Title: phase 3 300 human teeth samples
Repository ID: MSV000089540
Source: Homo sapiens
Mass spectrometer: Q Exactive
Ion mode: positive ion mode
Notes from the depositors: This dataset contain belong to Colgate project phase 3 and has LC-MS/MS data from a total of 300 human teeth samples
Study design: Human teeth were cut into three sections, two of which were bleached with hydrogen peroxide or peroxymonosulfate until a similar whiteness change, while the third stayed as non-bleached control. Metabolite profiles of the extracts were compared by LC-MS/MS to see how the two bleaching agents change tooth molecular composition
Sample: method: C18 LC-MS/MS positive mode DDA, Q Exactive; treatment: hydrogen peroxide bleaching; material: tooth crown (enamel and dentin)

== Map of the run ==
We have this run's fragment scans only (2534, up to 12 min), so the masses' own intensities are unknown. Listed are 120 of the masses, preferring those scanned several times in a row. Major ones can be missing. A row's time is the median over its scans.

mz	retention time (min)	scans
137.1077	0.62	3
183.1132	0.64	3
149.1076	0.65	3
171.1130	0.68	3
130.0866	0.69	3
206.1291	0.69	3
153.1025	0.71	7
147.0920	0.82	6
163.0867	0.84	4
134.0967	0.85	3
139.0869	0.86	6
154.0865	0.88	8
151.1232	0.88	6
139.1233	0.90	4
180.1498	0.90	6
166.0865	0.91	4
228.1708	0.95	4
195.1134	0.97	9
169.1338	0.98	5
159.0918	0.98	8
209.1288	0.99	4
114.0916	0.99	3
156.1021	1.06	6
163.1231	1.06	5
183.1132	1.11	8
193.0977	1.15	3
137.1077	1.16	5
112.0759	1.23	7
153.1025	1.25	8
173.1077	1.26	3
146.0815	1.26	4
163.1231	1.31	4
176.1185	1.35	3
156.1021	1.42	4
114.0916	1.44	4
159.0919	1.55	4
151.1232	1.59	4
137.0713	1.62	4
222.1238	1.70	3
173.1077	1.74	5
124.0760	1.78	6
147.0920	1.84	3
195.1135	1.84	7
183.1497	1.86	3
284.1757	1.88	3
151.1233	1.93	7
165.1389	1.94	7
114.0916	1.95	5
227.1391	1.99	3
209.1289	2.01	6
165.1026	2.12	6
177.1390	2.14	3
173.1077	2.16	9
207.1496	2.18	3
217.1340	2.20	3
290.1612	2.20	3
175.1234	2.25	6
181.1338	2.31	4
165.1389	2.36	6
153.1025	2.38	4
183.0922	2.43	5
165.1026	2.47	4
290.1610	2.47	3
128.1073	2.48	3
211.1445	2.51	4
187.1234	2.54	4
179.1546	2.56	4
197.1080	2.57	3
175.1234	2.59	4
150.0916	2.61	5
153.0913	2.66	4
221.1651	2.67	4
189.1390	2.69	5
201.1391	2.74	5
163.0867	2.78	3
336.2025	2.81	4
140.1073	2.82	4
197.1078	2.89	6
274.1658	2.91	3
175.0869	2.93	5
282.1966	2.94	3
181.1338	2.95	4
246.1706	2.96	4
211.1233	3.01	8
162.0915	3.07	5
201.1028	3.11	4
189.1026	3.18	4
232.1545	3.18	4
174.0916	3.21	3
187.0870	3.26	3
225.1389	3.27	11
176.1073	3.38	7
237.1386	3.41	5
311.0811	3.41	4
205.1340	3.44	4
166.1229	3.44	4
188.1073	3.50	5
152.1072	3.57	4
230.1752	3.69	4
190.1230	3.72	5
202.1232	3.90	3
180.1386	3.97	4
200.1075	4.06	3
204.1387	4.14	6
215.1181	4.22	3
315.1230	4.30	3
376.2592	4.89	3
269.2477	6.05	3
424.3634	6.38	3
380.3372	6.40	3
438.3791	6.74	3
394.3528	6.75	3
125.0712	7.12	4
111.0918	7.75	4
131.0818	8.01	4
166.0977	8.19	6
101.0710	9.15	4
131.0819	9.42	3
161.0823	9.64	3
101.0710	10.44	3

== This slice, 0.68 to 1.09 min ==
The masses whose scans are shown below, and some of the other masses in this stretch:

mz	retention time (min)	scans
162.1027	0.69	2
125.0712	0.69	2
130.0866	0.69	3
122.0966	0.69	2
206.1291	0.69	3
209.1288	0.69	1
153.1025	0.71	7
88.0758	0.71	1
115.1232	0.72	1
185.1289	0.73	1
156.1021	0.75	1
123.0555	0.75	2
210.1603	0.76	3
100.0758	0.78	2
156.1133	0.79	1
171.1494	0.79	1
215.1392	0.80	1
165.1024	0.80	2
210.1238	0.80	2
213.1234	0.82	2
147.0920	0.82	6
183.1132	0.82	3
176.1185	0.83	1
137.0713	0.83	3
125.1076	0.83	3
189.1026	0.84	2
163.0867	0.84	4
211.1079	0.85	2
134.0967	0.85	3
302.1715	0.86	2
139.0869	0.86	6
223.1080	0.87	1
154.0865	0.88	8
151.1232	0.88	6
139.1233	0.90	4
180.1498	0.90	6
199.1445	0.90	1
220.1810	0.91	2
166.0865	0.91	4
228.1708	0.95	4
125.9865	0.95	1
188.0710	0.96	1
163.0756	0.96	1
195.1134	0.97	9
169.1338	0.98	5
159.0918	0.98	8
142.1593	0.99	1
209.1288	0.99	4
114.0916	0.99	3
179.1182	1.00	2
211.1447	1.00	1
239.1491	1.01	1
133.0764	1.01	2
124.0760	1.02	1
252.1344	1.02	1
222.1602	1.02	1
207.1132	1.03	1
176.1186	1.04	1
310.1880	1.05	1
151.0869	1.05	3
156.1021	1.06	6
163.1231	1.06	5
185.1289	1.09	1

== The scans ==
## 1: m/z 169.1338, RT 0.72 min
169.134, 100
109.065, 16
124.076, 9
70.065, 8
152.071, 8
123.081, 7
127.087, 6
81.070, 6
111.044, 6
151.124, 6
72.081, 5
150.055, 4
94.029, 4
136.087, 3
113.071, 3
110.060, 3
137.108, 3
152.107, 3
Composition C9H17N2O+; not identified further. Possibly formed in the source.
Peaks: m/z 70.065 C4H8N+ (C5H9NO lost); m/z 72.081 C4H10N+ (C5H7NO lost); m/z 81.070 C6H9+ (C3H8N2O lost); m/z 109.065 C7H9O+ (C2H8N2 lost); m/z 110.060 C6H8NO+ (C3H9N lost); m/z 113.071 C5H9N2O+ (C4H8 lost); m/z 123.081 C8H11O+ (CH6N2 lost); m/z 124.076 C7H10NO+ (C2H7N lost); m/z 127.087 C6H11N2O+ (C3H6 lost); m/z 137.108 C8H13N2+ (CH4O lost); m/z 151.124 C9H15N2+ (H2O lost); m/z 152.107 C9H14NO+ (NH3 lost); m/z 169.134 C9H17N2O+ (precursor)

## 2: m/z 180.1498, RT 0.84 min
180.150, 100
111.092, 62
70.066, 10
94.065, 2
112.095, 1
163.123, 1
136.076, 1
Composition C10H18N3+; not identified further.
Peaks: m/z 70.066 C4H8N+; m/z 111.092 C6H11N2+ (C4H7N lost); m/z 180.150 C10H18N3+ (precursor)

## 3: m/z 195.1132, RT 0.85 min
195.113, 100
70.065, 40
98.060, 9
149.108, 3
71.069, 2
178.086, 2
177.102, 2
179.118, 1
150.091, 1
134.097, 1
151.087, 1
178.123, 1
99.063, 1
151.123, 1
Composition C10H15N2O2+; not identified further.
Peaks: m/z 70.065 C4H8N+; m/z 98.060 C5H8NO+ (C5H7NO lost); m/z 149.108 C9H13N2+ (CH2O2 lost); m/z 178.086 C10H12NO2+ (NH3 lost); m/z 195.113 C10H15N2O2+ (precursor)

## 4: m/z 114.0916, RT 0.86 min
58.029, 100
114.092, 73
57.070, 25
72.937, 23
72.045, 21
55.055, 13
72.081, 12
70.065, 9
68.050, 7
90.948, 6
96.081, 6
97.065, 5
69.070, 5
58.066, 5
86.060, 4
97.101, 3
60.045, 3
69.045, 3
Composition C6H12NO+; not identified further.
Peaks: m/z 55.055 C4H7+ (C2H5NO lost); m/z 57.070 C4H9+ (C2H3NO lost); m/z 58.029 C2H4NO+ (C4H8 lost); m/z 58.066 C3H8N+ (C3H4O lost); m/z 68.050 C4H6N+ (C2H6O lost); m/z 69.070 C5H9+ (CH3NO lost); m/z 70.065 C4H8N+ (C2H4O lost); m/z 72.045 C3H6NO+ (C3H6 lost); m/z 72.081 C4H10N+ (C2H2O lost); m/z 96.081 C6H10N+ (H2O lost); m/z 97.065 C6H9O+ (NH3 lost); m/z 114.092 C6H12NO+ (precursor)

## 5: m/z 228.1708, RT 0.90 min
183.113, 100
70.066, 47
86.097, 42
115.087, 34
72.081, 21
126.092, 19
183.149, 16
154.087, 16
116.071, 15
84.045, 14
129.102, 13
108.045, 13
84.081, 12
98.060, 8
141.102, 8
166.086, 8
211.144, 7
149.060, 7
Tentative composition C11H22N3O2+.
Peaks: m/z 70.066 C4H8N+; m/z 72.081 C4H10N+; m/z 84.045 C4H6NO+; m/z 84.081 C5H10N+; m/z 86.097 C5H12N+; m/z 98.060 C5H8NO+; m/z 108.045 C6H6NO+; m/z 115.087 C5H11N2O+; m/z 116.071 C5H10NO2+; m/z 126.092 C7H12NO+; m/z 129.102 C6H13N2O+ (C5H9NO lost); m/z 141.102 C7H13N2O+ (C4H9NO lost); m/z 154.087 C8H12NO2+ (C3H10N2 lost); m/z 183.113 C9H15N2O2+ (C2H7N lost); m/z 183.149 C10H19N2O+ (CH3NO lost); m/z 211.144 C11H19N2O2+ (NH3 lost)

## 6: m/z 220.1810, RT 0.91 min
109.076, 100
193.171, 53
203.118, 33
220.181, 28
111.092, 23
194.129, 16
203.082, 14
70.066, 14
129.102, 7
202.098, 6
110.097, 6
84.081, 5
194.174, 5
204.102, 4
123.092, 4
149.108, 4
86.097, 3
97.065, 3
Tentative composition C13H22N3+.
Peaks: m/z 70.066 C4H8N+; m/z 84.081 C5H10N+; m/z 109.076 C6H9N2+; m/z 110.097 C7H12N+; m/z 111.092 C6H11N2+; m/z 123.092 C7H11N2+ (C6H11N lost); m/z 193.171 C12H21N2+ (HCN lost); m/z 220.181 C13H22N3+ (precursor)

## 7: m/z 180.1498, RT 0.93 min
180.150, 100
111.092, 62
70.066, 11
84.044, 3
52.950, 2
Composition C10H18N3+; not identified further.
Peaks: m/z 70.066 C4H8N+; m/z 111.092 C6H11N2+ (C4H7N lost); m/z 180.150 C10H18N3+ (precursor)

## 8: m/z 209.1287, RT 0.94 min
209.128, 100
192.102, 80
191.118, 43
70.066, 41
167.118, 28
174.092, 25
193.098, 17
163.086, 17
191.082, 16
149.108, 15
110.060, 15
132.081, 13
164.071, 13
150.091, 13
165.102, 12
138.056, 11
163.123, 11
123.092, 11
Composition C11H17N2O2+; not identified further.
Peaks: m/z 70.066 C4H8N+; m/z 110.060 C6H8NO+ (C5H9NO lost); m/z 123.092 C7H11N2+ (C4H6O2 lost); m/z 132.081 C9H10N+ (C2H7NO2 lost); m/z 138.056 C7H8NO2+ (C4H9N lost); m/z 149.108 C9H13N2+ (C2H4O2 lost); m/z 150.091 C9H12NO+ (C2H5NO lost); m/z 163.086 C9H11N2O+ (C2H6O lost); m/z 163.123 C10H15N2+ (CH2O2 lost); m/z 164.071 C9H10NO2+ (C2H7N lost); m/z 165.102 C9H13N2O+ (C2H4O lost); m/z 167.118 C9H15N2O+ (C2H2O lost); m/z 174.092 C11H12NO+ (H2O + NH3 lost); m/z 191.118 C11H15N2O+ (H2O lost); m/z 192.102 C11H14NO2+ (NH3 lost); m/z 193.098 C10H13N2O2+ (CH4 lost); m/z 209.128 C11H17N2O2+ (precursor)

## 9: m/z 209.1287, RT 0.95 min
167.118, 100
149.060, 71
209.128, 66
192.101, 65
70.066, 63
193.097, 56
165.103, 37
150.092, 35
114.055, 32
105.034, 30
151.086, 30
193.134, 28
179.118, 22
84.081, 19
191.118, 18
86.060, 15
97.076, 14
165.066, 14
Composition C11H17N2O2+; not identified further.
Peaks: m/z 70.066 C4H8N+; m/z 84.081 C5H10N+; m/z 86.060 C4H8NO+; m/z 97.076 C5H9N2+; m/z 105.034 C7H5O+; m/z 114.055 C5H8NO2+ (C6H9N lost); m/z 149.060 C9H9O2+ (C2H8N2 lost); m/z 150.092 C9H12NO+ (C2H5NO lost); m/z 151.086 C8H11N2O+ (C3H6O lost); m/z 165.066 C8H9N2O2+ (C3H8 lost); m/z 165.103 C9H13N2O+ (C2H4O lost); m/z 167.118 C9H15N2O+ (C2H2O lost); m/z 179.118 C10H15N2O+ (CH2O lost); m/z 191.118 C11H15N2O+ (H2O lost); m/z 192.101 C11H14NO2+ (NH3 lost); m/z 193.097 C10H13N2O2+ (CH4 lost); m/z 209.128 C11H17N2O2+ (precursor)

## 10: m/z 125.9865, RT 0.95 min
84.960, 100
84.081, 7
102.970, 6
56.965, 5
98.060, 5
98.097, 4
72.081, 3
Likely calcium adduct ion: CaC3H4NO2+.

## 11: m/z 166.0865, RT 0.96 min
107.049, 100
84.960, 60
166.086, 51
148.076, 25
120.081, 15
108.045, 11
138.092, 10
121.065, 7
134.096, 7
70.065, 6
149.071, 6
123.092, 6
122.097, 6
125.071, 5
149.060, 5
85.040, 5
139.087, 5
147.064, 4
Composition C9H12NO2+; not identified further.
Peaks: m/z 70.065 C4H8N+ (C5H4O2 lost); m/z 107.049 C7H7O+ (C2H5NO lost); m/z 108.045 C6H6NO+ (C3H6O lost); m/z 120.081 C8H10N+ (CH2O2 lost); m/z 121.065 C8H9O+ (CH3NO lost); m/z 122.097 C8H12N+ (CO2 lost); m/z 138.092 C8H12NO+ (CO lost); m/z 148.076 C9H10NO+ (H2O lost); m/z 149.060 C9H9O2+ (NH3 lost); m/z 166.086 C9H12NO2+ (precursor)

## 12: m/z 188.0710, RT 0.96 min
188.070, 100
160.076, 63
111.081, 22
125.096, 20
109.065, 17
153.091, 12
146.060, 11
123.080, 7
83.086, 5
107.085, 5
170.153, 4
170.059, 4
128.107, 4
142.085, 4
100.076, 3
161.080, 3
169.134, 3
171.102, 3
Tentative composition C11H10NO2+.

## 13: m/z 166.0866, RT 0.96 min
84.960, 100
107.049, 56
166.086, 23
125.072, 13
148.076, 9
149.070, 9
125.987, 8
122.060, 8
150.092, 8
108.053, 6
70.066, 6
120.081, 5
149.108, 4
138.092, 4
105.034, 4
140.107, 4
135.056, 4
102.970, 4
Composition C9H12NO2+; not identified further. Much of the strong signal is not assigned to this ion.

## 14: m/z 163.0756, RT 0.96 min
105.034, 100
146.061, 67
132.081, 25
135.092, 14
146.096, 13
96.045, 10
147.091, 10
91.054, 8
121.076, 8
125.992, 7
Composition C10H11O2+; not identified further. Possibly formed in the source.

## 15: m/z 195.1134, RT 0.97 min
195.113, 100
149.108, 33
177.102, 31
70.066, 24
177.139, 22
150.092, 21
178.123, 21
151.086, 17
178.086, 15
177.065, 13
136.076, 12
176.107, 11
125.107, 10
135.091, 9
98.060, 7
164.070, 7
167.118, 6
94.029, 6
Composition C10H15N2O2+; not identified further.
Structure candidates for C10H14N2O2 [M+H]+, most likely first: O=C1C2CCCN2C(=O)C2CCCN12: 18%; Laccarin, CC(O)=C1C(O)=NC2C1=NCCC2C: 7%; none of these: 75%
Peaks: m/z 70.066 C4H8N+; m/z 94.029 C5H4NO+; m/z 98.060 C5H8NO+ (C5H7NO lost); m/z 125.107 C7H13N2+ (C3H2O2 lost); m/z 135.091 C8H11N2+ (C2H4O2 lost); m/z 136.076 C8H10NO+ (C2H5NO lost); m/z 149.108 C9H13N2+ (CH2O2 lost); m/z 150.092 C9H12NO+ (CH3NO lost); m/z 151.086 C8H11N2O+ (C2H4O lost); m/z 164.070 C9H10NO2+ (CH5N lost); m/z 167.118 C9H15N2O+ (CO lost); m/z 177.102 C10H13N2O+ (H2O lost); m/z 178.086 C10H12NO2+ (NH3 lost); m/z 195.113 C10H15N2O2+ (precursor)

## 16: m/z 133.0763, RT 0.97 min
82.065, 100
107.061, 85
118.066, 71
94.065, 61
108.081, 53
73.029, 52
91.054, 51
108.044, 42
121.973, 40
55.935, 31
Tentative composition C8H9N2+.

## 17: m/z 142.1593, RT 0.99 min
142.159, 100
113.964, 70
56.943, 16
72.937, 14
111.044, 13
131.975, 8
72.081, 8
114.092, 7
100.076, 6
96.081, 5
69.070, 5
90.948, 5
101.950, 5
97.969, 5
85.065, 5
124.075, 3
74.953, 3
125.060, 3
Tentative composition C9H20N+. The call may need more than this one scan.

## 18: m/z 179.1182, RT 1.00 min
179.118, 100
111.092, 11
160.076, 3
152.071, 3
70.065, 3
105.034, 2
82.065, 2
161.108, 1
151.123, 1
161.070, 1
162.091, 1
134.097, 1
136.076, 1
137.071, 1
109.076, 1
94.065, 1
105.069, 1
Composition C10H15N2O+; not identified further. Possibly formed in the source.
Peaks: m/z 70.065 C4H8N+; m/z 82.065 C5H8N+ (C5H7NO lost); m/z 94.065 C6H8N+ (C4H7NO lost); m/z 105.034 C7H5O+ (C3H10N2 lost); m/z 105.069 C8H9+ (C2H6N2O lost); m/z 109.076 C6H9N2+ (C4H6O lost); m/z 111.092 C6H11N2+ (C4H4O lost); m/z 134.097 C9H12N+ (CH3NO lost); m/z 136.076 C8H10NO+ (C2H5N lost); m/z 137.071 C7H9N2O+ (C3H6 lost); m/z 151.123 C9H15N2+ (CO lost); m/z 161.108 C10H13N2+ (H2O lost); m/z 162.091 C10H12NO+ (NH3 lost); m/z 179.118 C10H15N2O+ (precursor)

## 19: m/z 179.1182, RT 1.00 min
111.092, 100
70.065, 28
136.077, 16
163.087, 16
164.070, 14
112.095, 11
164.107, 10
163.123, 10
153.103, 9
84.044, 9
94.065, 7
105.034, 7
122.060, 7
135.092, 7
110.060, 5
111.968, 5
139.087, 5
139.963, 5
Composition C10H15N2O+; not identified further. Possibly formed in the source.
Peaks: m/z 70.065 C4H8N+; m/z 84.044 C4H6NO+ (C6H9N lost); m/z 94.065 C6H8N+ (C4H7NO lost); m/z 105.034 C7H5O+ (C3H10N2 lost); m/z 110.060 C6H8NO+ (C4H7N lost); m/z 111.092 C6H11N2+ (C4H4O lost); m/z 122.060 C7H8NO+ (C3H7N lost); m/z 135.092 C8H11N2+ (C2H4O lost); m/z 136.077 C8H10NO+ (C2H5N lost); m/z 139.087 C7H11N2O+ (C3H4 lost); m/z 153.103 C8H13N2O+ (C2H2 lost); m/z 163.087 C9H11N2O+ (CH4 lost)

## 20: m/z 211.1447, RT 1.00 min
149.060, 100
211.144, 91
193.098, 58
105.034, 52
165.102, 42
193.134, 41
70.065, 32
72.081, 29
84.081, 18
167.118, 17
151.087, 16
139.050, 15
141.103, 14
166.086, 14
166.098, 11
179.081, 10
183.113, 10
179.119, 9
Composition C11H19N2O2+; not identified further.
Peaks: m/z 70.065 C4H8N+; m/z 72.081 C4H10N+; m/z 84.081 C5H10N+; m/z 105.034 C7H5O+; m/z 139.050 C6H7N2O2+ (C5H12 lost); m/z 141.103 C7H13N2O+ (C4H6O lost); m/z 151.087 C8H11N2O+ (C3H8O lost); m/z 165.102 C9H13N2O+ (C2H6O lost); m/z 166.086 C9H12NO2+ (C2H7N lost); m/z 166.098 C10H14O2+•; m/z 167.118 C9H15N2O+ (C2H4O lost); m/z 179.119 C10H15N2O+ (CH4O lost); m/z 183.113 C9H15N2O2+ (C2H4 lost); m/z 193.134 C11H17N2O+ (H2O lost); m/z 211.144 C11H19N2O2+ (precursor)

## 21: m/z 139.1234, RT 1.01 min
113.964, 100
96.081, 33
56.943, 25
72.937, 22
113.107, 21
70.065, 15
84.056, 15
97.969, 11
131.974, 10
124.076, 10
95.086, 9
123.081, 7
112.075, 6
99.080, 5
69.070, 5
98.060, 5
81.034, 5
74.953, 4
Tentative composition C8H15N2+. This scan alone may not settle the call. Much of the strong signal is not assigned to this ion.

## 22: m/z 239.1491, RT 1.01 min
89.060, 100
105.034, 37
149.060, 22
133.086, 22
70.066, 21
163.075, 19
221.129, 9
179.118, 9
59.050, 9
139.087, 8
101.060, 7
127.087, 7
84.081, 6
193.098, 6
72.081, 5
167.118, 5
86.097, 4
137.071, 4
Small ions: 139.087 C7H11N2O+, 133.086 C6H13O3+, 127.087 C6H11N2O+, 89.060 C4H9O2+, 84.081 C5H10N+, 72.081 C4H10N+, 70.066 C4H8N+, 59.050 C3H7O+. Commonly read as 133.086 (polyethylene glycol unit), 89.060 (polyethylene glycol unit), 70.066 (proline immonium), though other structures fit.

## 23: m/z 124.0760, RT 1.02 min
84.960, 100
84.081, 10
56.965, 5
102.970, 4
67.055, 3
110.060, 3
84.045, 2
Composition C7H10NO+; not identified further. This scan alone may not settle the call. Much of the strong signal is not assigned to this ion.

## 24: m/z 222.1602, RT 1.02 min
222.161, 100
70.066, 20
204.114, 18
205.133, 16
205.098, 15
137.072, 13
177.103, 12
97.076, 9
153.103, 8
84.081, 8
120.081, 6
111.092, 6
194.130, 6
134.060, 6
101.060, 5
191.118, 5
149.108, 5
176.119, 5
Tentative composition C12H20N3O+. This scan alone may not settle the call.
Peaks: m/z 70.066 C4H8N+; m/z 84.081 C5H10N+; m/z 97.076 C5H9N2+; m/z 111.092 C6H11N2+; m/z 120.081 C8H10N+; m/z 134.060 C8H8NO+ (C4H12N2 lost); m/z 137.072 C7H9N2O+ (C5H11N lost); m/z 149.108 C9H13N2+ (C3H7NO lost); m/z 153.103 C8H13N2O+ (C4H7N lost); m/z 176.119 C10H14N3+ (C2H6O lost); m/z 177.103 C10H13N2O+ (C2H7N lost); m/z 191.118 C11H15N2O+ (CH5N lost); m/z 194.130 C10H16N3O+ (C2H4 lost); m/z 205.133 C12H17N2O+ (NH3 lost); m/z 222.161 C12H20N3O+ (precursor)

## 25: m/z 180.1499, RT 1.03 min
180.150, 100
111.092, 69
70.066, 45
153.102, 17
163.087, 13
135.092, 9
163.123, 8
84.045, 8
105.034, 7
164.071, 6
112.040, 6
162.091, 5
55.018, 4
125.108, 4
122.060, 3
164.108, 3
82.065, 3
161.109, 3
Composition C10H18N3+; not identified further.
Peaks: m/z 70.066 C4H8N+; m/z 82.065 C5H8N+ (C5H10N2 lost); m/z 111.092 C6H11N2+ (C4H7N lost); m/z 125.108 C7H13N2+ (C3H5N lost); m/z 135.092 C8H11N2+ (C2H7N lost); m/z 163.123 C10H15N2+ (NH3 lost); m/z 180.150 C10H18N3+ (precursor)

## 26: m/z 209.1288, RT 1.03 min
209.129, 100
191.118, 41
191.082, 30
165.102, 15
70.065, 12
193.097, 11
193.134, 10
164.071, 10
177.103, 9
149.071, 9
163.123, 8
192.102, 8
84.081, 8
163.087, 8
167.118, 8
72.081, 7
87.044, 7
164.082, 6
Composition C11H17N2O2+; not identified further.
Peaks: m/z 70.065 C4H8N+; m/z 72.081 C4H10N+; m/z 84.081 C5H10N+; m/z 87.044 C4H7O2+; m/z 149.071 C8H9N2O+ (C3H8O lost); m/z 163.087 C9H11N2O+ (C2H6O lost); m/z 163.123 C10H15N2+ (CH2O2 lost); m/z 164.071 C9H10NO2+ (C2H7N lost); m/z 165.102 C9H13N2O+ (C2H4O lost); m/z 167.118 C9H15N2O+ (C2H2O lost); m/z 177.103 C10H13N2O+ (CH4O lost); m/z 191.118 C11H15N2O+ (H2O lost); m/z 192.102 C11H14NO2+ (NH3 lost); m/z 193.097 C10H13N2O2+ (CH4 lost); m/z 209.129 C11H17N2O2+ (precursor)

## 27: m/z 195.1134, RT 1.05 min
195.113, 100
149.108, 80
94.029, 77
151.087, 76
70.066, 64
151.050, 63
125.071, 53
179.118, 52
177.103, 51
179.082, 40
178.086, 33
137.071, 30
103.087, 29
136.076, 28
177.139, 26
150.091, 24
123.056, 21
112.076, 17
C10H15N2O2+; most likely C10H14N2O2 as [M+H]+. No structure assigned.
Peaks: m/z 70.066 C4H8N+; m/z 94.029 C5H4NO+; m/z 103.087 C4H11N2O+ (C6H4O lost); m/z 112.076 C6H10NO+ (C4H5NO lost); m/z 123.056 C6H7N2O+ (C4H8O lost); m/z 125.071 C6H9N2O+ (C4H6O lost); m/z 136.076 C8H10NO+ (C2H5NO lost); m/z 137.071 C7H9N2O+ (C3H6O lost); m/z 149.108 C9H13N2+ (CH2O2 lost); m/z 150.091 C9H12NO+ (CH3NO lost); m/z 151.050 C7H7N2O2+ (C3H8 lost); m/z 151.087 C8H11N2O+ (C2H4O lost); m/z 177.103 C10H13N2O+ (H2O lost); m/z 178.086 C10H12NO2+ (NH3 lost); m/z 179.082 C9H11N2O2+ (CH4 lost); m/z 195.113 C10H15N2O2+ (precursor)

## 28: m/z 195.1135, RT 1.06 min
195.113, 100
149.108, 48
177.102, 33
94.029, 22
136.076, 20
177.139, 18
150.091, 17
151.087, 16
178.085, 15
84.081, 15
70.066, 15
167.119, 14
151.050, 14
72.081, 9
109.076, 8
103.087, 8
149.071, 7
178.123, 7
Composition C10H15N2O2+; not identified further.
Peaks: m/z 70.066 C4H8N+; m/z 72.081 C4H10N+; m/z 84.081 C5H10N+; m/z 94.029 C5H4NO+; m/z 103.087 C4H11N2O+ (C6H4O lost); m/z 109.076 C6H9N2+ (C4H6O2 lost); m/z 136.076 C8H10NO+ (C2H5NO lost); m/z 149.071 C8H9N2O+ (C2H6O lost); m/z 149.108 C9H13N2+ (CH2O2 lost); m/z 150.091 C9H12NO+ (CH3NO lost); m/z 151.050 C7H7N2O2+ (C3H8 lost); m/z 151.087 C8H11N2O+ (C2H4O lost); m/z 167.119 C9H15N2O+ (CO lost); m/z 177.102 C10H13N2O+ (H2O lost); m/z 195.113 C10H15N2O2+ (precursor)

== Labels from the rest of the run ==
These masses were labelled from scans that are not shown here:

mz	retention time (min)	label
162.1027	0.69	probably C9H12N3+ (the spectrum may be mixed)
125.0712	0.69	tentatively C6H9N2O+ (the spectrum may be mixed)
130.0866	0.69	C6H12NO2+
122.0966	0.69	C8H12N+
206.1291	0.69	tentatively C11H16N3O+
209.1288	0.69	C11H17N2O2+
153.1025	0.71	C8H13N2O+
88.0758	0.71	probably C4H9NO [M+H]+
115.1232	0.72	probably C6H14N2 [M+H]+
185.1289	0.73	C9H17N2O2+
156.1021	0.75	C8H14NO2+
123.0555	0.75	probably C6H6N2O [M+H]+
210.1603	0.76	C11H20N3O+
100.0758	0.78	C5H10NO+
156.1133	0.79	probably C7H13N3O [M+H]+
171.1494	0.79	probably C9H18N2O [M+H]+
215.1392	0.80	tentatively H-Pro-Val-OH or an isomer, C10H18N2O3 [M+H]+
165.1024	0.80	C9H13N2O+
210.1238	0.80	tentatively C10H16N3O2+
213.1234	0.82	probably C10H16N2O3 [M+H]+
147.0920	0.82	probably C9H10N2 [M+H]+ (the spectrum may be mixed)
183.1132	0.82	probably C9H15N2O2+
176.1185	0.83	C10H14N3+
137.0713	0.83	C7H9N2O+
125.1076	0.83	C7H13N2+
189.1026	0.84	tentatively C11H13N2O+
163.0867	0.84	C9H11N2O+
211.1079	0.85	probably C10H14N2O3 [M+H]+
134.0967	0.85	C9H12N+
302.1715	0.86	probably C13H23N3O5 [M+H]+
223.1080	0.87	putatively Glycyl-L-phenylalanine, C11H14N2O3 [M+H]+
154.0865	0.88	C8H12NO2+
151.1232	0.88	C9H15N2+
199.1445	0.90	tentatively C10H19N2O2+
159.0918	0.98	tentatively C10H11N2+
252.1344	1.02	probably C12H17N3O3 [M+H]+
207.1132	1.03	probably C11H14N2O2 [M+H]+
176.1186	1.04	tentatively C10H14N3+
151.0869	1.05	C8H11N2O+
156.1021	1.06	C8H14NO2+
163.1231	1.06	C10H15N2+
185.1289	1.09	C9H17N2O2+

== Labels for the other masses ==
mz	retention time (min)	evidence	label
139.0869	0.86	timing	probably [M+H-NH3]+ of the molecule that gives 156.1133 (C7H13N3O)
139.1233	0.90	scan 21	tentatively C8H15N2+ (the spectrum may be mixed)
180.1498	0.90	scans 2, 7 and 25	C10H18N3+
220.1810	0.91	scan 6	tentatively C13H22N3+
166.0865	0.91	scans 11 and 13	C9H12NO2+
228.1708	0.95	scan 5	tentatively C11H22N3O2+
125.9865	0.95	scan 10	probably a calcium adduct ion
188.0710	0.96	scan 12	tentatively C11H10NO2+
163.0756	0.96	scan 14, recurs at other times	probably C10H11O2+ (perhaps background, or a peak's tail)
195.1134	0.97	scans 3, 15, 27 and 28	probably C10H14N2O2 [M+H]+
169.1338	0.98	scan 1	C9H17N2O+
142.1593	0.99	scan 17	tentatively C9H20N+
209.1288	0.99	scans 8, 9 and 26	C11H17N2O2+
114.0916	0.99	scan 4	C6H12NO+
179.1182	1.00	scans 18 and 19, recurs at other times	C10H15N2O+ (perhaps background, or a peak's tail)
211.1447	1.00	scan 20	C11H19N2O2+
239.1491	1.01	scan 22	unknown
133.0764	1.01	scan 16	tentatively C8H9N2+
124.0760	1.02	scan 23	probably C7H10NO+ (the spectrum may be mixed)
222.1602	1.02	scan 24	tentatively C12H20N3O+
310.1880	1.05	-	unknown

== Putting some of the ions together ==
- At 0.79 min, 2 masses probably come from one molecule, C7H13N3O: 156.1133 [M+H]+ and 139.0869 [M+H-NH3]+.